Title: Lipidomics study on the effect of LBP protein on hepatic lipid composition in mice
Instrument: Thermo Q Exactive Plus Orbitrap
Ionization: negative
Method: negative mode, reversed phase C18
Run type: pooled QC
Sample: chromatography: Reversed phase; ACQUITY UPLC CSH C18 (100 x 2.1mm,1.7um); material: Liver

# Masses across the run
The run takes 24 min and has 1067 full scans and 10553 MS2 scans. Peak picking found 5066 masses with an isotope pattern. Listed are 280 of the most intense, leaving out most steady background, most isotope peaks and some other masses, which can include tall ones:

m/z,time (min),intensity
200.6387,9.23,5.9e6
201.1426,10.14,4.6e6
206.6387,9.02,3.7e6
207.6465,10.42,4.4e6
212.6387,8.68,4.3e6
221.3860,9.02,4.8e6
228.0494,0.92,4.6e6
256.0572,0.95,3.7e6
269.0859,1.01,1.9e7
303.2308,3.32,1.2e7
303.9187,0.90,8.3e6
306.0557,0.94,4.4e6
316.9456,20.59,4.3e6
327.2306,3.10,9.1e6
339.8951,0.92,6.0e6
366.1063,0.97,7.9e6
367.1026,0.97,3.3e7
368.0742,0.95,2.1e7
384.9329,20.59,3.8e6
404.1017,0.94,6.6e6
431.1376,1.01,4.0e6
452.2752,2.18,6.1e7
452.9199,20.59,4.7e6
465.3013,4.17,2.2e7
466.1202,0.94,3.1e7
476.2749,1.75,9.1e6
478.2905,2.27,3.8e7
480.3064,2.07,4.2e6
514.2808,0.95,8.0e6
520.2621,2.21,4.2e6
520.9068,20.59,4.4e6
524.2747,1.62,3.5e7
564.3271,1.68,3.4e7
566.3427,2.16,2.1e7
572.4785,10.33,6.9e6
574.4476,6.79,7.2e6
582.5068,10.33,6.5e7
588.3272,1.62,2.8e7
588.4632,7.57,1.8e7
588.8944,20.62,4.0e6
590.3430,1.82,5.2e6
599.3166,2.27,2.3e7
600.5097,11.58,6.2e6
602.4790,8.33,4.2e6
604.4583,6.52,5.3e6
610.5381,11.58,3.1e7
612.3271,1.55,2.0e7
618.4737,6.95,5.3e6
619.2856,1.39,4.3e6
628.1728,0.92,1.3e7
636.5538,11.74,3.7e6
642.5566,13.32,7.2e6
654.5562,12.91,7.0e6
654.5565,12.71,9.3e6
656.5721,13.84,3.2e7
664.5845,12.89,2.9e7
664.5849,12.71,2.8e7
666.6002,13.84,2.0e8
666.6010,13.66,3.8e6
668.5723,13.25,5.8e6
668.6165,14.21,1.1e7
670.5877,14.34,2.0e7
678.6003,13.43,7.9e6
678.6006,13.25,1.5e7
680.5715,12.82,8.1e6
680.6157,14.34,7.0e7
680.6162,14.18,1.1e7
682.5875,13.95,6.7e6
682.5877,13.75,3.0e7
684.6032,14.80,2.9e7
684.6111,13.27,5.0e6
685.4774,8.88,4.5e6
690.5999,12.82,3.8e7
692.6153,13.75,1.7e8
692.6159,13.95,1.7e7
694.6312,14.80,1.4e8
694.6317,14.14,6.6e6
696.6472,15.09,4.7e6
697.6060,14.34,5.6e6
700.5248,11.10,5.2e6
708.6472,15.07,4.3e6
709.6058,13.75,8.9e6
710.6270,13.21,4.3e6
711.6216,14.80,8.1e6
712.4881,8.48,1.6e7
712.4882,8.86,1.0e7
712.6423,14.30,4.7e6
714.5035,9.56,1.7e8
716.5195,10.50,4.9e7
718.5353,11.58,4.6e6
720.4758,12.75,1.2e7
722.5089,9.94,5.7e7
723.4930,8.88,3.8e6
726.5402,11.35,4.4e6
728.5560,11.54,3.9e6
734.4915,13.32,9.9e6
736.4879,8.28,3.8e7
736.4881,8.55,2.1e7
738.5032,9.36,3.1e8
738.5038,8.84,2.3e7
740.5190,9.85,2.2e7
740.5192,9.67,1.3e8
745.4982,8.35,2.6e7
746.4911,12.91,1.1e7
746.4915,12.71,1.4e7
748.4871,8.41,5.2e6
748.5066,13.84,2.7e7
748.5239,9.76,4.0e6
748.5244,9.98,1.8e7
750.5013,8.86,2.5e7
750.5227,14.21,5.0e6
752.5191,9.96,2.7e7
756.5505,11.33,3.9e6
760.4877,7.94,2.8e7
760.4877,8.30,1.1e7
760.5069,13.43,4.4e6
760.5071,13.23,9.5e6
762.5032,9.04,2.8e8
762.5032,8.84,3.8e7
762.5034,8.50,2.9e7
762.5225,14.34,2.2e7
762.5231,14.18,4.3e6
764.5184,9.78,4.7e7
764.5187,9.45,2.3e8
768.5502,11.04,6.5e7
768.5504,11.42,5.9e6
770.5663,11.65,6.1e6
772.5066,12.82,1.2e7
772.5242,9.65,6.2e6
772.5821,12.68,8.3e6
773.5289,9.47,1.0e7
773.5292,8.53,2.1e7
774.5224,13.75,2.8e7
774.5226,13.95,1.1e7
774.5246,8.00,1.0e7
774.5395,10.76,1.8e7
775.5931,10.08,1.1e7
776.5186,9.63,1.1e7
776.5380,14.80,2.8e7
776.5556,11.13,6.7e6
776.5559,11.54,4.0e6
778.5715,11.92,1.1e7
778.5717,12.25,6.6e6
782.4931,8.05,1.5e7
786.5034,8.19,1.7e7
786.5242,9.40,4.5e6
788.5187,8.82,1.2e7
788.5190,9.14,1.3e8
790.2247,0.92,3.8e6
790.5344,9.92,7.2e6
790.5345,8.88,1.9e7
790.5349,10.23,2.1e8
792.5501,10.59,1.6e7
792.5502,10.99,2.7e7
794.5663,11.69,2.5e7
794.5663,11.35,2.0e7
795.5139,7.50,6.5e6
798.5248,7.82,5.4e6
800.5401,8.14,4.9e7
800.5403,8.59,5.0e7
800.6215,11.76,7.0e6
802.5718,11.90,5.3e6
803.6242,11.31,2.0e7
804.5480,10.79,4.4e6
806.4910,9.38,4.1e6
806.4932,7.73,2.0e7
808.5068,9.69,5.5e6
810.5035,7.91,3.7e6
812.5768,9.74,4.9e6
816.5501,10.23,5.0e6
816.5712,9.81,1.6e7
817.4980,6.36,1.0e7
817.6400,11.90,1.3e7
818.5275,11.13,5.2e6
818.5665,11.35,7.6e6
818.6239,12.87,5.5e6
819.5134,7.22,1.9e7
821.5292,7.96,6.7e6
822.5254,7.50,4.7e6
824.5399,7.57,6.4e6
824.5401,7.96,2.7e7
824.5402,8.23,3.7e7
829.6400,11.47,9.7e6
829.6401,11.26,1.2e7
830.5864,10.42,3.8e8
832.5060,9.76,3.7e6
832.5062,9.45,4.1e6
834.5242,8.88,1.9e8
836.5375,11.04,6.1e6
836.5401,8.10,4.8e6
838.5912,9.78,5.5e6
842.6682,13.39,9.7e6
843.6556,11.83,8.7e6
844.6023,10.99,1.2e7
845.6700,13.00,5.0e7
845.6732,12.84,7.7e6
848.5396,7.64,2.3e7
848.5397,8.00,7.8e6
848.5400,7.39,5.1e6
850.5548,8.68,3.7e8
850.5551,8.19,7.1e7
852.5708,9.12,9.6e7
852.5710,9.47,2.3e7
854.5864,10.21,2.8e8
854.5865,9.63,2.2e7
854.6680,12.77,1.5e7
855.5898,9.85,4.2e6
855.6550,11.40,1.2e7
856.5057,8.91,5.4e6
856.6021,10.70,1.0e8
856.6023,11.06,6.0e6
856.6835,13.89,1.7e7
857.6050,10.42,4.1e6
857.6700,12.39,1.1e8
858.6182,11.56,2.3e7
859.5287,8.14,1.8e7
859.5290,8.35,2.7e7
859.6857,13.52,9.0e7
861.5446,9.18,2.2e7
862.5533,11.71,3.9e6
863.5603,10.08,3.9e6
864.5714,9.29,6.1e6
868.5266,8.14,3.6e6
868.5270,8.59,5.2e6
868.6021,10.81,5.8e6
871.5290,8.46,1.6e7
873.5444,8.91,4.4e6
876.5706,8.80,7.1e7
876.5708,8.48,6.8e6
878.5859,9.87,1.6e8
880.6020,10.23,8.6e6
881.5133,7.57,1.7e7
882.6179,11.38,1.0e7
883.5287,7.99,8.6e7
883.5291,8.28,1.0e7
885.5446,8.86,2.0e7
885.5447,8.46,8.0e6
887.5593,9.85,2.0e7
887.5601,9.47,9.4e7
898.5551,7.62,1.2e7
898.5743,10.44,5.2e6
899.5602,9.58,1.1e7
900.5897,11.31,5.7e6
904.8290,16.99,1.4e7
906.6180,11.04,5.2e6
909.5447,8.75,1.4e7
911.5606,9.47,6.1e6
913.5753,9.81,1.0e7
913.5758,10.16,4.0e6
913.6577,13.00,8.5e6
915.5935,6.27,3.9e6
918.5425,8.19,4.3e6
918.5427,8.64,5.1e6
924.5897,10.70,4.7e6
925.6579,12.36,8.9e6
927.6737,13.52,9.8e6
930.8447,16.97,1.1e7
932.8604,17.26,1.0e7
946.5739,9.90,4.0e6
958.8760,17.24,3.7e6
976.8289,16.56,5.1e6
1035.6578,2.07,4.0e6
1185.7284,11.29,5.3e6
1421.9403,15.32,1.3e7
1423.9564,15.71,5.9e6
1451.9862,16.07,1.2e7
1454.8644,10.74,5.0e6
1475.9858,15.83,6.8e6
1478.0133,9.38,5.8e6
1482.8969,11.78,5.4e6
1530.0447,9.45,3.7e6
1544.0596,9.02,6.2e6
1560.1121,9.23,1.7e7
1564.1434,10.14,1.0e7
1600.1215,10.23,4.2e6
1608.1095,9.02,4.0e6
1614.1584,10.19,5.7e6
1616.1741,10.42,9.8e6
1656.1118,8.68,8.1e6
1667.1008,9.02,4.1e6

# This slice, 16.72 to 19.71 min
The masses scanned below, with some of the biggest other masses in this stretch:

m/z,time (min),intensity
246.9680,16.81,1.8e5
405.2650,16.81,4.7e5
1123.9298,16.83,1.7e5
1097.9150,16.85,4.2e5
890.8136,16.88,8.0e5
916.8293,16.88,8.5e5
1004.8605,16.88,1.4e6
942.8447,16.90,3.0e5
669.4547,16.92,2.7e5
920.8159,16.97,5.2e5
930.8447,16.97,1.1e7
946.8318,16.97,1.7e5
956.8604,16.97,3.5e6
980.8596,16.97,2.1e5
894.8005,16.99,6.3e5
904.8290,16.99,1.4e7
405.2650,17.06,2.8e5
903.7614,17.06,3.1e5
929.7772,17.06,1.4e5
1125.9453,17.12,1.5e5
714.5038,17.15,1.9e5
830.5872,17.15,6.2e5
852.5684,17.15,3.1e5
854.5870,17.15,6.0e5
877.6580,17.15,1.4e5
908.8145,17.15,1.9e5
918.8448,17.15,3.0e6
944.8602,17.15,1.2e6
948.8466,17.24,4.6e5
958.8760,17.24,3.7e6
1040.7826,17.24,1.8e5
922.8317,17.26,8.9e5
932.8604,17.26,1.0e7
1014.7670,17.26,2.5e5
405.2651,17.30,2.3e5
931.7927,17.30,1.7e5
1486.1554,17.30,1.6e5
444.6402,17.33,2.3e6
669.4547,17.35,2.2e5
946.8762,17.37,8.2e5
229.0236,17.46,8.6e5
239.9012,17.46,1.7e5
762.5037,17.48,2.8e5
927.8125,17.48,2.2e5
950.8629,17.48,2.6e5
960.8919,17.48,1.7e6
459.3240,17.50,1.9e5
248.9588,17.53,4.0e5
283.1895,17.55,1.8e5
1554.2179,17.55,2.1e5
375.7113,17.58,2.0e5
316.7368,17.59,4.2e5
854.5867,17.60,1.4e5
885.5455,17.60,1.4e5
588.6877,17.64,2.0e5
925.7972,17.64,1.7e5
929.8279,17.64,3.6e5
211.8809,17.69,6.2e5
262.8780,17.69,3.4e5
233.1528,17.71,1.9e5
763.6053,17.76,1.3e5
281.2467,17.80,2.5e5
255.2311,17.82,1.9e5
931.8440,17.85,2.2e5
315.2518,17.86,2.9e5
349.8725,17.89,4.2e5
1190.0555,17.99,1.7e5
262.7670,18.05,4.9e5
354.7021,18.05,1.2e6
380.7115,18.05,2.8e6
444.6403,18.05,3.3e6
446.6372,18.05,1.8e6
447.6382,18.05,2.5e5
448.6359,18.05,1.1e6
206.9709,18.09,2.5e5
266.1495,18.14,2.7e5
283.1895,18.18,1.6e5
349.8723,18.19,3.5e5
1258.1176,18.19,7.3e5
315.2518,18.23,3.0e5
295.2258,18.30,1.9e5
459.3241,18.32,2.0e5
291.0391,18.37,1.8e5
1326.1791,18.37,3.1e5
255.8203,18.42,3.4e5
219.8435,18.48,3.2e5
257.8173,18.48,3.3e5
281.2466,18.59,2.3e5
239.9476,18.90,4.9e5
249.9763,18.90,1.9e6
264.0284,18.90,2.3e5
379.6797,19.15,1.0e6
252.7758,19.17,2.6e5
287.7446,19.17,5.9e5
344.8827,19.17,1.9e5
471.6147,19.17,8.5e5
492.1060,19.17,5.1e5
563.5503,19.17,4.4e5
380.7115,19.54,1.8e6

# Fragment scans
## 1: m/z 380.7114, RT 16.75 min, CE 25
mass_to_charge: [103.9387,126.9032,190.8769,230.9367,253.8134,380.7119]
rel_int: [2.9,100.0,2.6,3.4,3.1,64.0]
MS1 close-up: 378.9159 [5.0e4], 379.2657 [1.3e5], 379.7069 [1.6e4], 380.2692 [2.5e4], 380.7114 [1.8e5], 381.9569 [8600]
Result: Likely inorganic or metal-containing ion. (p = 0.65)

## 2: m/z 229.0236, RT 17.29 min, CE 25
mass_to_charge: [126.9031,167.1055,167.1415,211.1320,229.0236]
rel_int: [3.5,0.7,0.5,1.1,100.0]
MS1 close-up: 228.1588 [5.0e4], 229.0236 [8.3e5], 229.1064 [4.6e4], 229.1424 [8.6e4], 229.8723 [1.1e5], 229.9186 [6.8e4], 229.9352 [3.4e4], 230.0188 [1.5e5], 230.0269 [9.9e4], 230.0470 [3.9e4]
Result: Likely inorganic or metal-containing ion. A better scan would help confirm this. (p = 0.78)

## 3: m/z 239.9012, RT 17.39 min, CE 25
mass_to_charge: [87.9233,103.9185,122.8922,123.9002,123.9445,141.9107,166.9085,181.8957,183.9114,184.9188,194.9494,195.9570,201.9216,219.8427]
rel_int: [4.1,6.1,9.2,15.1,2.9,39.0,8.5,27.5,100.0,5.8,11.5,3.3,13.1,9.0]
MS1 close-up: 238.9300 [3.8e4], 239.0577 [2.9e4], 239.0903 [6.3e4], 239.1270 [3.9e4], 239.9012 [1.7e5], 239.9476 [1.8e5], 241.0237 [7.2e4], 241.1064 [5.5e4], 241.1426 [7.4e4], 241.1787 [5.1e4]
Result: Likely inorganic or metal-containing ion. (p = 0.80) The spectrum may be mixed.

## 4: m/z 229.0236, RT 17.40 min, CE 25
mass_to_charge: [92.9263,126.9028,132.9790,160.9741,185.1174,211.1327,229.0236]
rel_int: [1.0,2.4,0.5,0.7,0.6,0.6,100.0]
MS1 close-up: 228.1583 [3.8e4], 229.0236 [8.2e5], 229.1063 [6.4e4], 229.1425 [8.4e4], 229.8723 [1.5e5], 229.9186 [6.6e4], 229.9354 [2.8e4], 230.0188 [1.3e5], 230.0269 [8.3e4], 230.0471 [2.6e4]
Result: Likely inorganic or metal-containing ion. (p = 0.80)

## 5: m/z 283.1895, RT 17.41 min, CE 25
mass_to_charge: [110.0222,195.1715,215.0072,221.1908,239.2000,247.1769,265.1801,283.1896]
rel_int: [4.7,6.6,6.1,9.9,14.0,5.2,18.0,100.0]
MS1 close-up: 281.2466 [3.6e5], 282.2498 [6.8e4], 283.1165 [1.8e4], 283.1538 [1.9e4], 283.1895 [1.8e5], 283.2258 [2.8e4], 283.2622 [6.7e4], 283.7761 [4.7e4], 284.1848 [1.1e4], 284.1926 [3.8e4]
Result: The ion is C16H27O4-. A better scan would help confirm this.

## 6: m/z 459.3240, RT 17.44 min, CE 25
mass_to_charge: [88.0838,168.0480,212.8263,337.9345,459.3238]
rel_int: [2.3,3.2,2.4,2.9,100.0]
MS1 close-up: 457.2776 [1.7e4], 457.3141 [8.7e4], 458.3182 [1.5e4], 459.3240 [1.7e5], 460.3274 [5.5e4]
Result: Ion formula probably C32H43O2-. Another ion of the same compound would help confirm this.

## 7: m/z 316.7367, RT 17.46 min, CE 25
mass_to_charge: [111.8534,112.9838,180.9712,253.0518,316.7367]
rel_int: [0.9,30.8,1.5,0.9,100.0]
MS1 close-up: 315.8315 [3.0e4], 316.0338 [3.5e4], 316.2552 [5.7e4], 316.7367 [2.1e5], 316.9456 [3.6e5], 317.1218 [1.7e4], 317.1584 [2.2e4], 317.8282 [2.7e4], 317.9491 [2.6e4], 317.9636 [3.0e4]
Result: Likely inorganic or metal-containing ion. (p = 0.65) The spectrum may be mixed.

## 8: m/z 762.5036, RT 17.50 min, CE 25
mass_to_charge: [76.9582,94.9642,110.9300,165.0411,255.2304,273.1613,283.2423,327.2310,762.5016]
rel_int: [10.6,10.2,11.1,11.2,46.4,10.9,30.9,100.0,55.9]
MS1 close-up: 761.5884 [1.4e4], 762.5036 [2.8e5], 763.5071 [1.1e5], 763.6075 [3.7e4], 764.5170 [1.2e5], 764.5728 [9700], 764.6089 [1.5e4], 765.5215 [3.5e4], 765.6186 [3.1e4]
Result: Probably PE 38:6, C43H74NO8P, as [M-H]-. (p = 0.86).
Peak assignments:
  165.0411 = C8H7NO3-•
  255.2304 = C16H31O2-
  273.1613 = C14H26O3P-
  327.2310 = C22H31O2-
  762.5016 = C43H73NO8P- (precursor)

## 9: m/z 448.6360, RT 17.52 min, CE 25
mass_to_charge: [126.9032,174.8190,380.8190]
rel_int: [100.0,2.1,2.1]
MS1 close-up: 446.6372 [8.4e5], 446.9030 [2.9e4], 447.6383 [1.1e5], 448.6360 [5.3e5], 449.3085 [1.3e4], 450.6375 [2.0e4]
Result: Likely inorganic or metal-containing ion. (p = 0.65)

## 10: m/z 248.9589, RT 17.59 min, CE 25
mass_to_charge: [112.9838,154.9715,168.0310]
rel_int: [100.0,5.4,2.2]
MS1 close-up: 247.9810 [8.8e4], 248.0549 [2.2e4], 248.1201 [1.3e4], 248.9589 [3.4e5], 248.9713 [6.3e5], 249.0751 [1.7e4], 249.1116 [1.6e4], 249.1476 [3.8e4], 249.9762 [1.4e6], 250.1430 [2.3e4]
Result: Likely inorganic or metal-containing ion. (p = 0.65) The spectrum may be mixed.

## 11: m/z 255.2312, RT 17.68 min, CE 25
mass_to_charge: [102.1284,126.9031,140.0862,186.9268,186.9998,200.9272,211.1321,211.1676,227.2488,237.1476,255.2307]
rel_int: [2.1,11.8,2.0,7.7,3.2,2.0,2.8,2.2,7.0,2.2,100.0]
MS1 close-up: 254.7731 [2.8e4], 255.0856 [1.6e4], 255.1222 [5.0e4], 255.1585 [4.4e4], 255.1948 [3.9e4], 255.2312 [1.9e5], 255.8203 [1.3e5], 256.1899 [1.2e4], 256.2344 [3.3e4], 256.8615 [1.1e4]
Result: Ion formula probably C16H31O2-. A better scan would help confirm this. The spectrum may be mixed.

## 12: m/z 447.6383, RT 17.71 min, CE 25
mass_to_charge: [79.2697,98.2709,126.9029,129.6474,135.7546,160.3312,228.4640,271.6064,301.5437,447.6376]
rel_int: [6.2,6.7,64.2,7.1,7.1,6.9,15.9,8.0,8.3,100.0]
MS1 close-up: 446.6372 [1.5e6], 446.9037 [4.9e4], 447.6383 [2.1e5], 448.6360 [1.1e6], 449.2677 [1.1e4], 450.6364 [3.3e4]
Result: Likely inorganic or metal-containing ion. A better scan would help confirm this. (p = 0.78)

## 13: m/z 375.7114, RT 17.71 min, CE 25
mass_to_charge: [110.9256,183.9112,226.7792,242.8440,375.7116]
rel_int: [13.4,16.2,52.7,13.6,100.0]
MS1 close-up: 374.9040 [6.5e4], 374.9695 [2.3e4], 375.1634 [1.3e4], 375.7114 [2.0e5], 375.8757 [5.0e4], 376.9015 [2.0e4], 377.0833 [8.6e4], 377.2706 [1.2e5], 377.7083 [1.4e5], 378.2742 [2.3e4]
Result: Likely inorganic or metal-containing ion. (p = 0.65)

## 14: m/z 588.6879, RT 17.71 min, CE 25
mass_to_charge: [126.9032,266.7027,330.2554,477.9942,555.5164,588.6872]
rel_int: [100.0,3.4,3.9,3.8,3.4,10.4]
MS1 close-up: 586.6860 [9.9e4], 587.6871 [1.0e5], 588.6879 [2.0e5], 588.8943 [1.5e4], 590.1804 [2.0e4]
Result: Likely inorganic or metal-containing ion. (p = 0.65)

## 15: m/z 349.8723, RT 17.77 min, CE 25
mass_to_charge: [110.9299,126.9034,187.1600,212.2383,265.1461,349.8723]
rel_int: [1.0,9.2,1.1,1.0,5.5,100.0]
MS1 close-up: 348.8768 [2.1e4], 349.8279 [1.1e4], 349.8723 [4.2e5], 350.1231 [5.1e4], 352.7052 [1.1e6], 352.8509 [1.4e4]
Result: Likely inorganic or metal-containing ion. A better scan would help confirm this. (p = 0.78)

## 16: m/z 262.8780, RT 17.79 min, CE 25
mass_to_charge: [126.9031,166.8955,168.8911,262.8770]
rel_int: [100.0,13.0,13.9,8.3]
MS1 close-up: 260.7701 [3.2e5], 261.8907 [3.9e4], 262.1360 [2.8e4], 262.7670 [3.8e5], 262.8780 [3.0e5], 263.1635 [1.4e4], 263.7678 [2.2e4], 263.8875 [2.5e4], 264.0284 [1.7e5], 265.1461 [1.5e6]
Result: Likely inorganic or metal-containing ion. (p = 0.80) The spectrum may be mixed.

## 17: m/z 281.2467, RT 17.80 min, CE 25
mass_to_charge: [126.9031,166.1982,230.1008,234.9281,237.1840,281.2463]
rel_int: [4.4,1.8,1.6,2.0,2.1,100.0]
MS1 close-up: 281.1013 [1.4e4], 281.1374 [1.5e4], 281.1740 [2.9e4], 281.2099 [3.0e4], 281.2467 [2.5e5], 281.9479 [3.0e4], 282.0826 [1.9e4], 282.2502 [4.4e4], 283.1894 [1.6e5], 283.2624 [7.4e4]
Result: Ion formula probably C18H33O2-.

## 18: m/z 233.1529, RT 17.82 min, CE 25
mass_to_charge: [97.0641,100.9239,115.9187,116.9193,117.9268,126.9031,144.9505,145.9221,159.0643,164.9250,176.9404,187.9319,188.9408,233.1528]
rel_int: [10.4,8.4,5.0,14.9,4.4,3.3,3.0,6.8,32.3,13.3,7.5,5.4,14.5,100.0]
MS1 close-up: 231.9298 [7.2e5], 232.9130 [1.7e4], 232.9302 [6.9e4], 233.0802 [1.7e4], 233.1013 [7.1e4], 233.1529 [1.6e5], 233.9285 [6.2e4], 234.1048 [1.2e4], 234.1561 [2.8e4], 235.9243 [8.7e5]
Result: Likely inorganic or metal-containing ion. A better scan would help confirm this. (p = 0.78) The spectrum may be mixed.

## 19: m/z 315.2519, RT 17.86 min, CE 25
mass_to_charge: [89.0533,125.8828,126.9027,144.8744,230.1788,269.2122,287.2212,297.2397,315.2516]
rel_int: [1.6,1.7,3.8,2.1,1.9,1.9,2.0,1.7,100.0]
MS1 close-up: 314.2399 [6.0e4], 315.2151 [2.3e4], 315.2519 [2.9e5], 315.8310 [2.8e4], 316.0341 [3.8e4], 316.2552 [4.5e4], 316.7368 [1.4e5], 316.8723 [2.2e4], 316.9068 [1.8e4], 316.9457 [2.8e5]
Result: Ion formula probably C18H35O4-.

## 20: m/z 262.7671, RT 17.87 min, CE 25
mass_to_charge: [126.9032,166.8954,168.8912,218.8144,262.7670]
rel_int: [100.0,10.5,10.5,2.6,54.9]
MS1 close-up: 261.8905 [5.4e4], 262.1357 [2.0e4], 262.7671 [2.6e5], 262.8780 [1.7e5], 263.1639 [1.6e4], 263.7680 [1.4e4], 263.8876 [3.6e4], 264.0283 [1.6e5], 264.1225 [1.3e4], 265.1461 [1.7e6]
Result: Likely inorganic or metal-containing ion. (p = 0.80)

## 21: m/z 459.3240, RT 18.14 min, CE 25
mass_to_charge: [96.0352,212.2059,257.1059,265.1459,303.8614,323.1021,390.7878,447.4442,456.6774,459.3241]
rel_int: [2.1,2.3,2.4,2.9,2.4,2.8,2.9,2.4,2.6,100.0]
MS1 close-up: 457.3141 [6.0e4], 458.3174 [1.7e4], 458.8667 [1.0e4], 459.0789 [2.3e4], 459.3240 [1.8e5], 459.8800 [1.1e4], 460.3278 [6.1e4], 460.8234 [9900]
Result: Ion formula probably C32H43O2-. Another ion of the same compound would help confirm this.

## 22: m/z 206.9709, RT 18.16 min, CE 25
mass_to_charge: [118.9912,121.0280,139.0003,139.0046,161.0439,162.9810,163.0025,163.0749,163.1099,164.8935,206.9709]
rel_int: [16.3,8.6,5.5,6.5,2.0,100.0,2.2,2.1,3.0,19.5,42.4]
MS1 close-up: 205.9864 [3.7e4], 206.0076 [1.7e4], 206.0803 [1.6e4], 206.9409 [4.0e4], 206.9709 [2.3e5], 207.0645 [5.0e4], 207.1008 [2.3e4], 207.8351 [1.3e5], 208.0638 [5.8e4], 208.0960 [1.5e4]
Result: Likely inorganic or metal-containing ion. (p = 0.80)

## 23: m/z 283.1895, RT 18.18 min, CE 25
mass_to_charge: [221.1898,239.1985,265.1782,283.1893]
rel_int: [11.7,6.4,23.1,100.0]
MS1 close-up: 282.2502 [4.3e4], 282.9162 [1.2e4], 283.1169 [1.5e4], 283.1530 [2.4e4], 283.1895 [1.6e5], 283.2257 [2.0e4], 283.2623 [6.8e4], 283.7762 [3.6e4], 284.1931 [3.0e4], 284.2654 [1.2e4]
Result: Likely formula C16H28O4 ([M-H]-, ion C16H27O4-). (p = 0.99). Class: Fatty Acyls.
Peak assignments:
  221.1898 = C15H25O-
  265.1782 = C16H25O3-
  283.1893 = C16H27O4- (precursor)

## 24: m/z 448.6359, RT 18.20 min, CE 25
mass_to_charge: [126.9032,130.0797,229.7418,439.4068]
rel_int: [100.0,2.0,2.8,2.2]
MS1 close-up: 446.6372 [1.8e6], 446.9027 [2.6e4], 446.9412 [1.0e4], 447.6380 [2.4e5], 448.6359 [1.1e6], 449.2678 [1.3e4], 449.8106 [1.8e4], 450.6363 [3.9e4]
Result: Likely inorganic or metal-containing ion. (p = 0.65)

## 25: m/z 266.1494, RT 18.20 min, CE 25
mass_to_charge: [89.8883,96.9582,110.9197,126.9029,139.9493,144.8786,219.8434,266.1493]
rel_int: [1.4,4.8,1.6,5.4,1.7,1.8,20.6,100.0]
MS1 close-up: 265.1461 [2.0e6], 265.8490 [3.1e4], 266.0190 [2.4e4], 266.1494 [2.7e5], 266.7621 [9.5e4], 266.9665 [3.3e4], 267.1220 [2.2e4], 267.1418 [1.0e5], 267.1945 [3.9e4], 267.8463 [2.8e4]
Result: Ion formula probably C12H25O4S-. What was isolated is the M+1 isotope of that ion.

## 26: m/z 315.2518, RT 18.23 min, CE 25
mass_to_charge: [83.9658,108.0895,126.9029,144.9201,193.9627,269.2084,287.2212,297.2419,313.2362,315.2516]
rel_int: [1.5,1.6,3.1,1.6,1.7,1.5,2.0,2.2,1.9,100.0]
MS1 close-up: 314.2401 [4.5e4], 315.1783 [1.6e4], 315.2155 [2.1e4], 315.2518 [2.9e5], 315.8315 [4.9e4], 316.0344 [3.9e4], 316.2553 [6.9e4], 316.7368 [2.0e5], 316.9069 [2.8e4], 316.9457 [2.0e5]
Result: Ion formula probably C18H35O4-.

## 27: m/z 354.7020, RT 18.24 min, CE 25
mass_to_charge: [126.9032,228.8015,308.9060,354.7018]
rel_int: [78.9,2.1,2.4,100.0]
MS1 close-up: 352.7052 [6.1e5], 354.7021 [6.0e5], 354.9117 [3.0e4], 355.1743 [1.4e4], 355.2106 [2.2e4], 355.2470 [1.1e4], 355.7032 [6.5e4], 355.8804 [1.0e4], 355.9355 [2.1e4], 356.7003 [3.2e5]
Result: Likely inorganic or metal-containing ion. (p = 0.80)

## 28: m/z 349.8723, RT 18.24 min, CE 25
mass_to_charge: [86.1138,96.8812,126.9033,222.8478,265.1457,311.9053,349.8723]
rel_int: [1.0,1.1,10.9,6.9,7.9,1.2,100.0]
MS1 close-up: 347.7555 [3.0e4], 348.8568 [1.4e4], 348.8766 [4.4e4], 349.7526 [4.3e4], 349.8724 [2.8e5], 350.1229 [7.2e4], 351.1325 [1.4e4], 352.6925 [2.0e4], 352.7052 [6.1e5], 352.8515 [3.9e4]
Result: Likely inorganic or metal-containing ion. (p = 0.80)

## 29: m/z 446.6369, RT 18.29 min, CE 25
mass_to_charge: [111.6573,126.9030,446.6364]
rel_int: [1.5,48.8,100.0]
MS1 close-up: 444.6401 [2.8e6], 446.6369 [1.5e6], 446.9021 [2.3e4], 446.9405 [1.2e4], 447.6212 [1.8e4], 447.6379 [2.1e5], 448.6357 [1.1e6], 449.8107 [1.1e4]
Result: Likely inorganic or metal-containing ion. A better scan would help confirm this. (p = 0.78)

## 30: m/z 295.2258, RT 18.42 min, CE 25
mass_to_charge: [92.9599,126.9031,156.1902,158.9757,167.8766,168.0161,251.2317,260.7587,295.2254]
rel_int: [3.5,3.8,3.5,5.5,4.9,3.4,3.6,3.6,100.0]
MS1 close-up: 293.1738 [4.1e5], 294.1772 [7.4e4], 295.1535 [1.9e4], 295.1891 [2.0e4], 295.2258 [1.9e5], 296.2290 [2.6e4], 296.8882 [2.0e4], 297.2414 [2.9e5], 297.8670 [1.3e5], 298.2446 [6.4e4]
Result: Ion formula probably C18H31O3-. Another ion of the same compound would help confirm this.

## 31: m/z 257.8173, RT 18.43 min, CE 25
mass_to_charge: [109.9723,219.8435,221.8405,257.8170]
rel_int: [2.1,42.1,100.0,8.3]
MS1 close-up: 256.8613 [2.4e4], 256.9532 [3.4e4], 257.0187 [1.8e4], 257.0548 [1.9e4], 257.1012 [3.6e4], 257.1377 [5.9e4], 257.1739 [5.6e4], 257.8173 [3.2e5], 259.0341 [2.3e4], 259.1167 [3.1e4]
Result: Likely inorganic or metal-containing ion. (p = 0.65)

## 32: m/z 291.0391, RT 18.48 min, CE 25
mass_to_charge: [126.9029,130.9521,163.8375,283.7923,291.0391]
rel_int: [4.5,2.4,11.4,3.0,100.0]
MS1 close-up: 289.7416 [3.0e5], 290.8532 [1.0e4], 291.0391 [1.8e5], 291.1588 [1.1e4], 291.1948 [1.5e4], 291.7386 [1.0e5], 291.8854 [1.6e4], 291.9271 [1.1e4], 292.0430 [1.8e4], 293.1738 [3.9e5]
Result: Likely inorganic or metal-containing ion. (p = 0.65)

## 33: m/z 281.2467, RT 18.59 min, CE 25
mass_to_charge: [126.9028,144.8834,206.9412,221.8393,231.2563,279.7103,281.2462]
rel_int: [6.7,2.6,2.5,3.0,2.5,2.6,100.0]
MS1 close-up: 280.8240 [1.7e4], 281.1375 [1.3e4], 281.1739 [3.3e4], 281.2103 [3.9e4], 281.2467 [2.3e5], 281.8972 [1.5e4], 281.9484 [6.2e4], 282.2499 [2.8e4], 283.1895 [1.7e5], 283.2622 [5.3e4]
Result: Ion formula probably C18H33O2-.

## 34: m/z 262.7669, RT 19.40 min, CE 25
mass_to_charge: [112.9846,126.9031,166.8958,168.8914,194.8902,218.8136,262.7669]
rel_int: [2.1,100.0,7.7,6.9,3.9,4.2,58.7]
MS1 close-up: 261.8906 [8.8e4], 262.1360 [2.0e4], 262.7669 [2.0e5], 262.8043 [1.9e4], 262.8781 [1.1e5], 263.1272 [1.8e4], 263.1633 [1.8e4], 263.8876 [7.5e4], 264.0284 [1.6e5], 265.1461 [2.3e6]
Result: Likely inorganic or metal-containing ion. (p = 0.80)

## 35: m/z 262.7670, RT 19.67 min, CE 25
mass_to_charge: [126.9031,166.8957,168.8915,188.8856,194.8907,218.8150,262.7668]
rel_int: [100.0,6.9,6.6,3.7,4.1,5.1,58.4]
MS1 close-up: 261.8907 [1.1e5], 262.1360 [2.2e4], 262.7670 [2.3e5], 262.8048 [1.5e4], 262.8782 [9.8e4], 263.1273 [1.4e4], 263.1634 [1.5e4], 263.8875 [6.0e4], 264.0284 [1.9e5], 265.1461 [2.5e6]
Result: Likely inorganic or metal-containing ion. (p = 0.80)

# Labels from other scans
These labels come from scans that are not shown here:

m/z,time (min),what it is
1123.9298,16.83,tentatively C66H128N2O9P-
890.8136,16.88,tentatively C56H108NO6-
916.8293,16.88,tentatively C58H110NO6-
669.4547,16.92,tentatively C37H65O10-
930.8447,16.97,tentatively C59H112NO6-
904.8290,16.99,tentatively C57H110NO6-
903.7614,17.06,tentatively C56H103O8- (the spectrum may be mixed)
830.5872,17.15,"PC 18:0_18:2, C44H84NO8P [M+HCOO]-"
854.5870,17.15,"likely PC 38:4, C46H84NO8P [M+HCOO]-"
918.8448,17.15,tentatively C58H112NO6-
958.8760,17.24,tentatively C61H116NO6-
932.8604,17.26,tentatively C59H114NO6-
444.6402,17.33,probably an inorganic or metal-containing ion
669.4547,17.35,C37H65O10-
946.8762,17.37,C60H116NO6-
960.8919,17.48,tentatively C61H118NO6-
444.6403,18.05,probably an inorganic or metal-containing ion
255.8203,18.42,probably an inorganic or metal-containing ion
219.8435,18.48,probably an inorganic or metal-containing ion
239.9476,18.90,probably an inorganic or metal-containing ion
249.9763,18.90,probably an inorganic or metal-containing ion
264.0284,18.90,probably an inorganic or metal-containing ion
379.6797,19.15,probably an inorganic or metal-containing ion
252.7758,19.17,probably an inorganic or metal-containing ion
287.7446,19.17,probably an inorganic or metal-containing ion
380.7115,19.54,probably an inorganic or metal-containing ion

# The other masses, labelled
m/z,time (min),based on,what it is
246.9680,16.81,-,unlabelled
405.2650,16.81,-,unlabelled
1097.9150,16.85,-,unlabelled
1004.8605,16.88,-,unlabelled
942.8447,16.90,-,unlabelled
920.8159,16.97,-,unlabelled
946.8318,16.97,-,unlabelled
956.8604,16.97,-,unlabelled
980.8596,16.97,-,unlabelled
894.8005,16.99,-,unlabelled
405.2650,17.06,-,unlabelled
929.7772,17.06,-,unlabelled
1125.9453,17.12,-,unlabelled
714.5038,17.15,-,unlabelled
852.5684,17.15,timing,probably [M-H+HCOONa]- of the molecule that gives 830.5872 (PC 18:0_18:2)
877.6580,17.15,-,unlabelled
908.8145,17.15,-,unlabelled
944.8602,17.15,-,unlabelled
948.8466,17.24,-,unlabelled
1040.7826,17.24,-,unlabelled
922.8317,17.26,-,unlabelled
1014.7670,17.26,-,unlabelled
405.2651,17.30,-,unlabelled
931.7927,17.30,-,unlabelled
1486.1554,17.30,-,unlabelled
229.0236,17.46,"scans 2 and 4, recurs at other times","probably an inorganic or metal-containing ion (perhaps background, or a peak's tail)"
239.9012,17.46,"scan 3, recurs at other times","probably an inorganic or metal-containing ion (perhaps background, or a peak's tail)"
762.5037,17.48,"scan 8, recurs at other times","likely PE 38:6, C43H74NO8P [M-H]- (perhaps background, or a peak's tail)"
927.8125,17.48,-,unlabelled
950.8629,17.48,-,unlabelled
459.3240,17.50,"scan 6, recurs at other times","tentatively C32H43O2- (perhaps background, or a peak's tail)"
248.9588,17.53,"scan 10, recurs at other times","probably an inorganic or metal-containing ion (perhaps background, or a peak's tail)"
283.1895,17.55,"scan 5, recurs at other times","probably C16H27O4- (perhaps background, or a peak's tail)"
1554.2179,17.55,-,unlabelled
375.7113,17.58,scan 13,probably an inorganic or metal-containing ion
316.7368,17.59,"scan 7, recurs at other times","probably an inorganic or metal-containing ion (perhaps background, or a peak's tail)"
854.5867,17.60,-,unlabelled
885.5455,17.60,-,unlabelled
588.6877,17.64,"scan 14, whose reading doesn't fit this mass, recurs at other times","unlabelled (perhaps background, or a peak's tail)"
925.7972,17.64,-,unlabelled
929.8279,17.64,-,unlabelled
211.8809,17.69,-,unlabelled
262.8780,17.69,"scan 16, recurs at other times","probably an inorganic or metal-containing ion (perhaps background, or a peak's tail)"
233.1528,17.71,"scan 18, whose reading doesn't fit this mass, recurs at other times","unlabelled (perhaps background, or a peak's tail)"
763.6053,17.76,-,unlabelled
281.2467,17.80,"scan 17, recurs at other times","tentatively C18H33O2- (perhaps background, or a peak's tail)"
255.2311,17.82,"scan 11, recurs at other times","tentatively C16H31O2- (the spectrum may be mixed) (perhaps background, or a peak's tail)"
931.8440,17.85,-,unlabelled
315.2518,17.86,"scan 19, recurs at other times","tentatively C18H35O4- (perhaps background, or a peak's tail)"
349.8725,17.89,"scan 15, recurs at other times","probably an inorganic or metal-containing ion (perhaps background, or a peak's tail)"
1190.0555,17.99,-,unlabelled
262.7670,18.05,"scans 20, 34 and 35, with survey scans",probably an isotope peak of 260.7701
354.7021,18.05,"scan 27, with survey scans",probably an isotope peak of 352.7052
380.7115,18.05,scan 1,probably an inorganic or metal-containing ion
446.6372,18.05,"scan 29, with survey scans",probably an isotope peak of 444.6403
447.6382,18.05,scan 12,probably an inorganic or metal-containing ion
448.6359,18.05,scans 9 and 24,probably an inorganic or metal-containing ion
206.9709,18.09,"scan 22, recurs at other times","probably an inorganic or metal-containing ion (perhaps background, or a peak's tail)"
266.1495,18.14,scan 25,perhaps an isotope peak of C12H25O4S-
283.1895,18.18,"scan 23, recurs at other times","probably C16H28O4 [M-H]- (perhaps background, or a peak's tail)"
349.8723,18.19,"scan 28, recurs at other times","probably an inorganic or metal-containing ion (perhaps background, or a peak's tail)"
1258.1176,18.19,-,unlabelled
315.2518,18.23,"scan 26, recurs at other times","tentatively C18H35O4- (perhaps background, or a peak's tail)"
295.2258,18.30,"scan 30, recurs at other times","tentatively C18H31O3- (perhaps background, or a peak's tail)"
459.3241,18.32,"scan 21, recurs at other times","tentatively C32H43O2- (perhaps background, or a peak's tail)"
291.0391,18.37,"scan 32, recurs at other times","probably an inorganic or metal-containing ion (perhaps background, or a peak's tail)"
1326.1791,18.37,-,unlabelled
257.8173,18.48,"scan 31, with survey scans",probably an isotope peak of 255.8203
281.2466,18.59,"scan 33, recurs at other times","tentatively C18H33O2- (perhaps background, or a peak's tail)"
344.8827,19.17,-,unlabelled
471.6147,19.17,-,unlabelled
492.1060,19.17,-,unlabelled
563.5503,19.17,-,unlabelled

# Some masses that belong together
- At 17.15 min, 2 masses probably come from one molecule, PC 18:0_18:2 (C44H84NO8P): 830.5872 [M+HCOO]- and 852.5684 [M-H+HCOONa]-.